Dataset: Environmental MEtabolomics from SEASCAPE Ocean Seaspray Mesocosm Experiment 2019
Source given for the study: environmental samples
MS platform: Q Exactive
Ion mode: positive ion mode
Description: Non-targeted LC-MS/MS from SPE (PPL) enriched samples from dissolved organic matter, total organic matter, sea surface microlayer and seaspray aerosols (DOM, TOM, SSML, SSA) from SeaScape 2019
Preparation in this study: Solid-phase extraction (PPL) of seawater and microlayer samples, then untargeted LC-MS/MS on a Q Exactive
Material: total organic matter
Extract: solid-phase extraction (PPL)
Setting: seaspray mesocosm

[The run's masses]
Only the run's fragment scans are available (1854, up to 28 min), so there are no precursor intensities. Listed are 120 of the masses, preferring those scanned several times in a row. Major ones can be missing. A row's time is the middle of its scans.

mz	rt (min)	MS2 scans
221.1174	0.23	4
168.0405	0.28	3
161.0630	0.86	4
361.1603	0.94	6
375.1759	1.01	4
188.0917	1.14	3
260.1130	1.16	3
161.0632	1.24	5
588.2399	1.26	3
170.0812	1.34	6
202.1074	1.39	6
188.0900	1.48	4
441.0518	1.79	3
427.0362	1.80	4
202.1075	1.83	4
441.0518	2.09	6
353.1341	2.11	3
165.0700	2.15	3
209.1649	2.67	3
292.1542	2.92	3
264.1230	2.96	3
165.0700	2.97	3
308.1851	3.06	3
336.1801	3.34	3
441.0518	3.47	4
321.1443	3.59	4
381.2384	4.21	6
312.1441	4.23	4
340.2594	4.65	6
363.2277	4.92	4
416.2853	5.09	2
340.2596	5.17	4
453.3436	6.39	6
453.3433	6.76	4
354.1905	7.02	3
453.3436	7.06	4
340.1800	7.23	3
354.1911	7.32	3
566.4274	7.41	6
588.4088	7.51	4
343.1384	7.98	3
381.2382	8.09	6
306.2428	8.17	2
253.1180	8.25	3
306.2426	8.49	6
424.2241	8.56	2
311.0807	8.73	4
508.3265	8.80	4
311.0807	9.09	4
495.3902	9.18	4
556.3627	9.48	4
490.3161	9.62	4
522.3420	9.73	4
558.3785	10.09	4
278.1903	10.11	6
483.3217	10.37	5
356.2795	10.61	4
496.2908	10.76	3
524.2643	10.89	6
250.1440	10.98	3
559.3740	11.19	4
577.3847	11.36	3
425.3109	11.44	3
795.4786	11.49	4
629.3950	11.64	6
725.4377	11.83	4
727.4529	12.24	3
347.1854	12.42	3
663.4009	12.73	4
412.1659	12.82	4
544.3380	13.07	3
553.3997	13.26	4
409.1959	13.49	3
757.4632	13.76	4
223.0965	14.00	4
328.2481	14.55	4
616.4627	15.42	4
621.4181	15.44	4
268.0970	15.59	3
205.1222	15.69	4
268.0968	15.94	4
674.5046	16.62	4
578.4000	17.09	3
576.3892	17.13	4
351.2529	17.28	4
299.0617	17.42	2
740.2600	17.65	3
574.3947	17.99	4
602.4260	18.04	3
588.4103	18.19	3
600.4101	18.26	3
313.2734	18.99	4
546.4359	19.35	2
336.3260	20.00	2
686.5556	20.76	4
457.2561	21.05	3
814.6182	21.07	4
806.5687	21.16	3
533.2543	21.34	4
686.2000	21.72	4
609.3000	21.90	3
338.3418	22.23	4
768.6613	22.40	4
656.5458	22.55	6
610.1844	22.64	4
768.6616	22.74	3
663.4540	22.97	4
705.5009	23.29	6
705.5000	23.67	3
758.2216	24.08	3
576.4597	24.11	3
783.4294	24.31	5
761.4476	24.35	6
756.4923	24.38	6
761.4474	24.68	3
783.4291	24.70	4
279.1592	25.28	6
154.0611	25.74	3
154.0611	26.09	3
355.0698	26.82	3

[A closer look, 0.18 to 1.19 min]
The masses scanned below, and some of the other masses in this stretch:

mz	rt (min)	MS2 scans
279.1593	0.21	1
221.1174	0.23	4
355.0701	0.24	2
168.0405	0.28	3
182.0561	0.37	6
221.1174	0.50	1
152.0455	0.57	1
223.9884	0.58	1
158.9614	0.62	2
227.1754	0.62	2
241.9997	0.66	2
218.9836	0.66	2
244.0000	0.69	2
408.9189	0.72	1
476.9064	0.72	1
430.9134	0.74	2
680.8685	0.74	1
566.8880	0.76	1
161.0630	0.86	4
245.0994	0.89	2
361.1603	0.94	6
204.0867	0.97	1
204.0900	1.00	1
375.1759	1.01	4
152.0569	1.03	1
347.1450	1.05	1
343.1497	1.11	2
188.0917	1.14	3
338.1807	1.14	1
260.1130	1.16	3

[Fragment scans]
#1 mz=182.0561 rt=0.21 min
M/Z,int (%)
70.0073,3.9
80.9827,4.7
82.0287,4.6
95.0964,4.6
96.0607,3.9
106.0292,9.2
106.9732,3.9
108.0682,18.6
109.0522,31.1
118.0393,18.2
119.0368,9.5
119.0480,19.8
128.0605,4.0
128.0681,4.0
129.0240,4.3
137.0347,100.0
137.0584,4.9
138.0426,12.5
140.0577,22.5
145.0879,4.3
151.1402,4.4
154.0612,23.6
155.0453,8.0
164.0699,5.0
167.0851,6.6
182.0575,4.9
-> Likely formula C7H7N3O3 ([M+H]+, ion C7H8N3O3+). Estimated probability 0.95.
Ranked candidates for C7H7N3O3 [M+H]+: N-(4-nitroanilino)formamide, O=CNNc1ccc([N+](=O)[O-])cc1 (0.05); N-(2-nitroanilino)formamide, O=CNNc1ccccc1[N+](=O)[O-] (0.05); not listed (0.90)
Assigned peaks: 82.0287: C4H4NO+; 106.0292: C6H4NO+ loss of CH4N2O2; 108.0682: C6H8N2+•; 109.0522: C6H7NO+•; 118.0393: C6H4N3+ loss of CH2O2 + H2O; 119.0480: C6H5N3+•; 137.0347: C6H5N2O2+ loss of CH3NO; 138.0426: C6H6N2O2+•; 140.0577: C6H8N2O2+•; 154.0612: C6H8N3O2+ loss of CO; 155.0453: C6H7N2O3+ loss of HCN; 182.0575: precursor

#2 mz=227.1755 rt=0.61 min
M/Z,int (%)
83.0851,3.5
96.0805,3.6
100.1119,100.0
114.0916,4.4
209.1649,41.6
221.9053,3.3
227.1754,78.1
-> Composition C12H23N2O2+; not identified further. Estimated probability 1.00.
Assigned peaks: 100.1119: C6H14N+; 114.0916: C6H12NO+; 209.1649: C12H21N2O+ loss of H2O; 227.1754: precursor

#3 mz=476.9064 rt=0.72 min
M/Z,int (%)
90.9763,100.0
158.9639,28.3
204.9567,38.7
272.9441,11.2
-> Reads as inorganic or metal-containing ion. Estimated probability 0.80.

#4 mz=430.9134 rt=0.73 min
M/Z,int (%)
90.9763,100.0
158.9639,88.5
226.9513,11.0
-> Reads as salt cluster ion. Estimated probability 0.84.

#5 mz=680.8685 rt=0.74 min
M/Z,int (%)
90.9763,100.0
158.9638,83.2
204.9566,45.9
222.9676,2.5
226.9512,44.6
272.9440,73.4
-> Reads as inorganic or metal-containing ion. Estimated probability 0.80.

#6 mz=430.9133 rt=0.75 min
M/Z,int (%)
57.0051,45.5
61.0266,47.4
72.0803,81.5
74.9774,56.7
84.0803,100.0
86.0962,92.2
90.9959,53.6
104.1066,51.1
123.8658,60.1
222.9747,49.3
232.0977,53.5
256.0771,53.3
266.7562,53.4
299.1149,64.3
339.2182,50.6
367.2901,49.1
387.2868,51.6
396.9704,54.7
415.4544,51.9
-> Reads as salt cluster ion. This scan alone may not settle the call. Estimated probability 0.83.

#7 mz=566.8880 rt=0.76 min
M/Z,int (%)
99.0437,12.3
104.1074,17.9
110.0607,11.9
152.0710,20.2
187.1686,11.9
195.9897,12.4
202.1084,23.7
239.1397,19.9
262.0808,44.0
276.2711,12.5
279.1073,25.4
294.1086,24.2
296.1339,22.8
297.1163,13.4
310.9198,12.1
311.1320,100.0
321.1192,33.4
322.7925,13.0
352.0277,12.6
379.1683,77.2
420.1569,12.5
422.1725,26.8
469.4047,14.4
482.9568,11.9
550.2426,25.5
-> Reads as salt cluster ion. This scan alone may not settle the call. Estimated probability 0.78.

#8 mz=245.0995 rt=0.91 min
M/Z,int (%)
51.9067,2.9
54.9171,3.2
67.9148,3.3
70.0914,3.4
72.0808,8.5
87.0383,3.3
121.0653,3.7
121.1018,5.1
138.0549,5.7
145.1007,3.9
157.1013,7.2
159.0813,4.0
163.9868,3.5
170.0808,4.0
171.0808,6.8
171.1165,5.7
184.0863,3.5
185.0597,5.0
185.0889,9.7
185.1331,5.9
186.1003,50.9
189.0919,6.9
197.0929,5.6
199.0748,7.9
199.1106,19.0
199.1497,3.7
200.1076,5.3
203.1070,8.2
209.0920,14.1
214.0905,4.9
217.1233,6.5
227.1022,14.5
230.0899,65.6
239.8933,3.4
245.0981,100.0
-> Small ions: 171.1165 C13H15+, 170.0808 C8H12NO3+, 157.1013 C12H13+, 145.1007 C11H13+, 138.0549 C7H8NO2+, 72.0808 C4H10N+. No confident formula. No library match.

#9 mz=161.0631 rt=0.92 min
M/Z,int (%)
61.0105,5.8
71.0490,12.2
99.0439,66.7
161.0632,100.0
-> Ion formula probably C7H13O2S+. Estimated probability 0.84.
Ranked candidates for C7H13O2S [M]+: [(E)-4-methoxy-4-oxobut-2-enyl]-dimethylsulfanium, COC(=O)C=CC[S+](C)C (0.10); C=C(C[S+](C)C)C(=O)OC (in silico) (0.05); CC(=O)C(=O)CC[S+](C)C (in silico) (0.04); not listed (0.81)
Assigned peaks: 61.0105: C2H5S+; 71.0490: C4H7O+ loss of C3H6OS; 99.0439: C5H7O2+ loss of C2H6S; 161.0632: precursor

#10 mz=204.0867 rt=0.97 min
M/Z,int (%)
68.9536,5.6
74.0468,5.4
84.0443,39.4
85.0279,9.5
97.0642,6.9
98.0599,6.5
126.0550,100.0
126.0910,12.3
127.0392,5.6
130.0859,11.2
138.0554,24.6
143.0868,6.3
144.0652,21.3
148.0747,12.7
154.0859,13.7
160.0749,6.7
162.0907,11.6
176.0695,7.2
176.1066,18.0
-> Composition C8H14NO5+; not identified further. Estimated probability 0.98.
Assigned peaks: 84.0443: C4H6NO+; 85.0279: C4H5O2+; 97.0642: C6H9O+; 98.0599: C5H8NO+; 126.0550: C6H8NO2+ loss of C2H6O3; 126.0910: C7H12NO+ loss of CH2O4; 127.0392: C6H7O3+ loss of C2H7NO2; 130.0859: C6H12NO2+ loss of C2H2O3; 138.0554: C7H8NO2+; 144.0652: C6H10NO3+ loss of C2H4O2

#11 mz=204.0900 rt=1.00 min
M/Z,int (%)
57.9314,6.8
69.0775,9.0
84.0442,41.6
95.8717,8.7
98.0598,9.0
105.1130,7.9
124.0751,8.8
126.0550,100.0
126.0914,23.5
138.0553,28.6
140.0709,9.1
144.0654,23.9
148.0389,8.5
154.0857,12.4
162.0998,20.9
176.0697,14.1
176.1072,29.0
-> Small ions: 148.0389 C8H6NO2+, 138.0553 C7H8NO2+, 126.0914 C7H12NO+, 124.0751 C7H10NO+, 105.1130 C3H13N4+, 98.0598 C5H8NO+, 84.0442 C4H6NO+. Commonly read as 84.0442 (glutamate or glutamine fragment), though other structures fit. No confident formula. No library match.

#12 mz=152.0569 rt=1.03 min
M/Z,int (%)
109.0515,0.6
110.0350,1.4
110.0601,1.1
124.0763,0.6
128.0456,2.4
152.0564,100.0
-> Composition C5H6N5O+; not identified further.

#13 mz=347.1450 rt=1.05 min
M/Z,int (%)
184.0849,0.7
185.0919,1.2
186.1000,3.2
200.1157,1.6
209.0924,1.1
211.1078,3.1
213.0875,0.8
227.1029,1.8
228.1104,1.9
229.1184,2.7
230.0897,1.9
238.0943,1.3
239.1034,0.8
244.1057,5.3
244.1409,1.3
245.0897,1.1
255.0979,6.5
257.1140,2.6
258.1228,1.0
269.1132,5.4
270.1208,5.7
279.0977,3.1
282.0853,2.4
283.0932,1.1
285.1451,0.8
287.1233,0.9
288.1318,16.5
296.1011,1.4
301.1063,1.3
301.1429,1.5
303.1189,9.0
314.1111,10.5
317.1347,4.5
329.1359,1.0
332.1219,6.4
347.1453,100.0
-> Likely formula C14H22N2O8 ([M+H]+, ion C14H23N2O8+). Estimated probability 0.90. Class: Carboxylic acids and derivatives.
Assigned peaks: 185.0919: C8H13N2O3+; 209.0924: C10H13N2O3+; 211.1078: C10H15N2O3+; 213.0875: C9H13N2O4+; 227.1029: C10H15N2O4+; 228.1104: C10H16N2O4+•; 229.1184: C10H17N2O4+; 230.0897: C9H14N2O5+•; 239.1034: C11H15N2O4+; 244.1057: C10H16N2O5+•; 255.0979: C11H15N2O5+ loss of C3H8O3; 257.1140: C11H17N2O5+ loss of C3H6O3; 269.1132: C12H17N2O5+ loss of C2H6O3; 270.1208: C12H18N2O5+•; 279.0977: C13H15N2O5+; 282.0853: C12H14N2O6+•; 283.0932: C12H15N2O6+; 285.1451: C13H21N2O5+ loss of CH2O3; 287.1233: C12H19N2O6+ loss of C2H4O2; 288.1318: C12H20N2O6+•; 303.1189: C12H19N2O7+ loss of C2H4O; 314.1111: C13H18N2O7+•; 317.1347: C13H21N2O7+ loss of CH2O; 332.1219: C13H20N2O8+•; 347.1453: precursor

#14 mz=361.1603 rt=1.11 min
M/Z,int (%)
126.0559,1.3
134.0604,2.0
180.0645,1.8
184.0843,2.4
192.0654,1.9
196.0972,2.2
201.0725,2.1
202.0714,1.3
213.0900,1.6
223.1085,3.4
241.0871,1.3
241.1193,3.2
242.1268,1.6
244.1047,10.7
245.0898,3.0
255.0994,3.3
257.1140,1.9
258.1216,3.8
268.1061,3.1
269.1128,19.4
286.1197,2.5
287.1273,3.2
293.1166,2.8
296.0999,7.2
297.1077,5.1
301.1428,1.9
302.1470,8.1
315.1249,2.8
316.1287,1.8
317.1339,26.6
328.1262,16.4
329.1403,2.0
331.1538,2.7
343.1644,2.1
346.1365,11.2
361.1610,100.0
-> Likely formula C15H24N2O8 ([M+H]+, ion C15H25N2O8+). Estimated probability 0.97. Class: Carboxylic acids and derivatives.
Ranked candidates for C15H24N2O8 [M+H]+: COC1=C(NC(C(=O)O)C(C)O)CC(O)(CO)CC1=NC=C(O)CO (in silico) (0.06); COC1=C(NCC(C)=O)CC(O)(CO)C(O)C1=NC(C(=O)O)C(C)O (0.04); not listed (0.90)
Assigned peaks: 126.0559: C6H8NO2+; 134.0604: C8H8NO+; 180.0645: C9H10NO3+; 192.0654: C10H10NO3+; 196.0972: C10H14NO3+; 201.0725: C4H13N2O7+; 202.0714: C8H12NO5+; 213.0900: C14H13O2+; 223.1085: C11H15N2O3+; 244.1047: C10H16N2O5+•; 245.0898: C10H15NO6+•; 257.1140: C11H17N2O5+; 258.1216: C11H18N2O5+•; 268.1061: C12H16N2O5+•; 269.1128: C12H17N2O5+ loss of C3H8O3; 296.0999: C13H16N2O6+•; 297.1077: C13H17N2O6+; 302.1470: C13H22N2O6+•; 317.1339: C13H21N2O7+ loss of C2H4O; 328.1262: C14H20N2O7+•; 346.1365: C14H22N2O8+•; 361.1610: precursor

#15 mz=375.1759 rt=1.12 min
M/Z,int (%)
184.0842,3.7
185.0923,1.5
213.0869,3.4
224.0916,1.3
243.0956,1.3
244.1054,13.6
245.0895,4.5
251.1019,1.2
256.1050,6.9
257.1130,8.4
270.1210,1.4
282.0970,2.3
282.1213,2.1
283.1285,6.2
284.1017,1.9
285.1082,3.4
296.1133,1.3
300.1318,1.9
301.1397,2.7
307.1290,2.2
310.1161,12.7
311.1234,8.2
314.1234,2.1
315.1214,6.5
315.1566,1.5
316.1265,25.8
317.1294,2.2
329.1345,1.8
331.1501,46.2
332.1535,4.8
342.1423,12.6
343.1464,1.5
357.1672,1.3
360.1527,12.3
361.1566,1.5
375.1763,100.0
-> Likely formula C16H26N2O8 ([M+H]+, ion C16H27N2O8+). Estimated probability 0.90.
Assigned peaks: 213.0869: C9H13N2O4+; 244.1054: C10H16N2O5+•; 256.1050: C11H16N2O5+•; 257.1130: C11H17N2O5+; 282.0970: C13H16NO6+; 283.1285: C13H19N2O5+ loss of C3H8O3; 285.1082: C12H17N2O6+ loss of C4H10O2; 301.1397: C13H21N2O6+ loss of C3H6O2; 307.1290: C15H19N2O5+; 310.1161: C14H18N2O6+•; 311.1234: C14H19N2O6+; 314.1234: C14H20NO7+ loss of C2H7NO; 316.1265: C13H20N2O7+•; 331.1501: C14H23N2O7+ loss of C2H4O; 342.1423: C15H22N2O7+•; 360.1527: C15H24N2O8+•; 375.1763: precursor

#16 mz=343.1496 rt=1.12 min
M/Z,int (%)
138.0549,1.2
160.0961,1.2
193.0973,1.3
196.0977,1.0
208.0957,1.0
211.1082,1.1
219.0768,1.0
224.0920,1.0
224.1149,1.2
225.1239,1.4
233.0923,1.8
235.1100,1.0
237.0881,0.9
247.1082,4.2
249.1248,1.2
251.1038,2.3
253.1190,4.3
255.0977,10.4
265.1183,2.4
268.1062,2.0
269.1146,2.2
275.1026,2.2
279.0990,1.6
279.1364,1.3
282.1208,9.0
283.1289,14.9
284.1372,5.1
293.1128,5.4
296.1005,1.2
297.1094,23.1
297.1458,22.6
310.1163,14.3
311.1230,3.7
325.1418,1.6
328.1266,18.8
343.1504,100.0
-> Likely formula C15H22N2O7 ([M+H]+, ion C15H23N2O7+). Estimated probability 0.98. Class: Carboxylic acids and derivatives.
Assigned peaks: 138.0549: C7H8NO2+; 160.0961: C7H14NO3+; 193.0973: C10H13N2O2+; 196.0977: C10H14NO3+; 211.1082: C10H15N2O3+; 224.0920: C11H14NO4+; 225.1239: C11H17N2O3+; 233.0923: C12H13N2O3+; 247.1082: C13H15N2O3+; 253.1190: C12H17N2O4+ loss of C3H6O3; 255.0977: C11H15N2O5+ loss of C4H8O2; 265.1183: C13H17N2O4+ loss of C2H6O3; 275.1026: C14H15N2O4+; 282.1208: C13H18N2O5+•; 283.1289: C13H19N2O5+ loss of C2H4O2; 284.1372: C13H20N2O5+•; 293.1128: C14H17N2O5+; 310.1163: C14H18N2O6+•; 311.1230: C14H19N2O6+ loss of CH4O; 328.1266: C14H20N2O7+•; 343.1504: precursor

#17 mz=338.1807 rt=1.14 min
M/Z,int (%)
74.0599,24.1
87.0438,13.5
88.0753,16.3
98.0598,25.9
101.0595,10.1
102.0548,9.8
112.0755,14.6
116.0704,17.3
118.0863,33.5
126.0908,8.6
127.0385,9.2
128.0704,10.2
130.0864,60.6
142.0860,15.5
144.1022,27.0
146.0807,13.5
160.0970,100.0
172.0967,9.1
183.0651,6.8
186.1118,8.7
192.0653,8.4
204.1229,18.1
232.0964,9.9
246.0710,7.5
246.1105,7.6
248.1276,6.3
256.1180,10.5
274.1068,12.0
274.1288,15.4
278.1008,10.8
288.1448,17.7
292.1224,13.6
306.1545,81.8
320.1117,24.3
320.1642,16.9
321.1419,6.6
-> Likely formula C14H27NO8 ([M+H]+, ion C14H28NO8+). Estimated probability 0.94.
Assigned peaks: 74.0599: C3H8NO+; 87.0438: C4H7O2+; 88.0753: C4H10NO+; 98.0598: C5H8NO+; 101.0595: C5H9O2+; 102.0548: C4H8NO2+; 112.0755: C6H10NO+; 116.0704: C5H10NO2+; 118.0863: C5H12NO2+; 126.0908: C7H12NO+; 127.0385: C6H7O3+; 128.0704: C6H10NO2+; 130.0864: C6H12NO2+; 142.0860: C7H12NO2+; 144.1022: C7H14NO2+; 146.0807: C6H12NO3+; 160.0970: C7H14NO3+; 172.0967: C8H14NO3+; 183.0651: C9H11O4+; 186.1118: C9H16NO3+; 204.1229: C9H18NO4+; 248.1276: C14H18NO3+; 256.1180: C12H18NO5+; 274.1288: C12H20NO6+; 288.1448: C13H22NO6+; 306.1545: C13H24NO7+ loss of CH4O

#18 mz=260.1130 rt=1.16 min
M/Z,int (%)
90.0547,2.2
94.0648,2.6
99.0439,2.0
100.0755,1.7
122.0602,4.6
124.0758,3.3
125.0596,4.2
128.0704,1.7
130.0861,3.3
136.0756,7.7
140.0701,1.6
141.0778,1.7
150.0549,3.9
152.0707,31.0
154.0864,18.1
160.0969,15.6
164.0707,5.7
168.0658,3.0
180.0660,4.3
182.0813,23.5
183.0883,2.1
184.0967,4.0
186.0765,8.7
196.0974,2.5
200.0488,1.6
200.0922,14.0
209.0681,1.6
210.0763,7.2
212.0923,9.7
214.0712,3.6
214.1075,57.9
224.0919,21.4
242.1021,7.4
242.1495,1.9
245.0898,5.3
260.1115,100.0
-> Likely formula C11H17NO6 ([M+H]+, ion C11H18NO6+). Estimated probability 0.97. Class: Carboxylic acids and derivatives.
Assigned peaks: 94.0648: C6H8N+; 122.0602: C7H8NO+; 124.0758: C7H10NO+; 125.0596: C7H9O2+; 130.0861: C6H12NO2+; 136.0756: C8H10NO+; 150.0549: C8H8NO2+; 152.0707: C8H10NO2+; 154.0864: C8H12NO2+; 160.0969: C7H14NO3+; 164.0707: C9H10NO2+; 168.0658: C8H10NO3+ loss of C3H8O3; 180.0660: C9H10NO3+; 182.0813: C9H12NO3+ loss of C2H6O3; 184.0967: C9H14NO3+ loss of C2H4O3; 186.0765: C8H12NO4+ loss of C3H6O2; 196.0974: C10H14NO3+ loss of CH2O2 + H2O; 200.0922: C9H14NO4+ loss of C2H4O2; 210.0763: C10H12NO4+; 212.0923: C10H14NO4+ loss of CH4O2; 214.0712: C9H12NO5+ loss of C2H6O; 214.1075: C10H16NO4+ loss of CH2O2; 224.0919: C11H14NO4+ loss of 2 H2O; 242.1021: C11H16NO5+ loss of H2O; 260.1115: precursor

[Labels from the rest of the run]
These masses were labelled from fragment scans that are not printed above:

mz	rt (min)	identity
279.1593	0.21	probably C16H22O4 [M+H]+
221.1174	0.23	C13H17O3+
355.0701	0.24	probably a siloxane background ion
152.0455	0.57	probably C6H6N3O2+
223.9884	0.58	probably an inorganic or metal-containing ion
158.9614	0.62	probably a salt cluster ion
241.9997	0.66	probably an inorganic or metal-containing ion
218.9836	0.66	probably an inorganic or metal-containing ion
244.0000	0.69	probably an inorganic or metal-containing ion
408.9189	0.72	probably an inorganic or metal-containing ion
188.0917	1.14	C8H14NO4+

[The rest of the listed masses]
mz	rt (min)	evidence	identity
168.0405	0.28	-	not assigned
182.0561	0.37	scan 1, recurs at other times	probably C7H7N3O3 [M+H]+ (perhaps background, or a peak's tail)
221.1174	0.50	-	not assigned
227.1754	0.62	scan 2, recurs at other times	C12H23N2O2+ (perhaps background, or a peak's tail)
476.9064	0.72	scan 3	probably an inorganic or metal-containing ion
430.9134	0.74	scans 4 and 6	probably a salt cluster ion
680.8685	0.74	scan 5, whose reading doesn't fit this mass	not assigned
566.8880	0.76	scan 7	probably a salt cluster ion
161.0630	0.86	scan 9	tentatively C7H13O2S+
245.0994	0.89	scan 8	not assigned
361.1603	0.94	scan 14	probably C15H24N2O8 [M+H]+
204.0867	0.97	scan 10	C8H14NO5+
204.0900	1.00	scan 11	not assigned
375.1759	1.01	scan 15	probably C16H26N2O8 [M+H]+
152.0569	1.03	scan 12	probably C5H6N5O+
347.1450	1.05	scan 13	probably C14H22N2O8 [M+H]+
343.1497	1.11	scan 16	probably C15H22N2O7 [M+H]+
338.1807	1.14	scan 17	probably C14H27NO8 [M+H]+
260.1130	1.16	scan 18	probably C11H17NO6 [M+H]+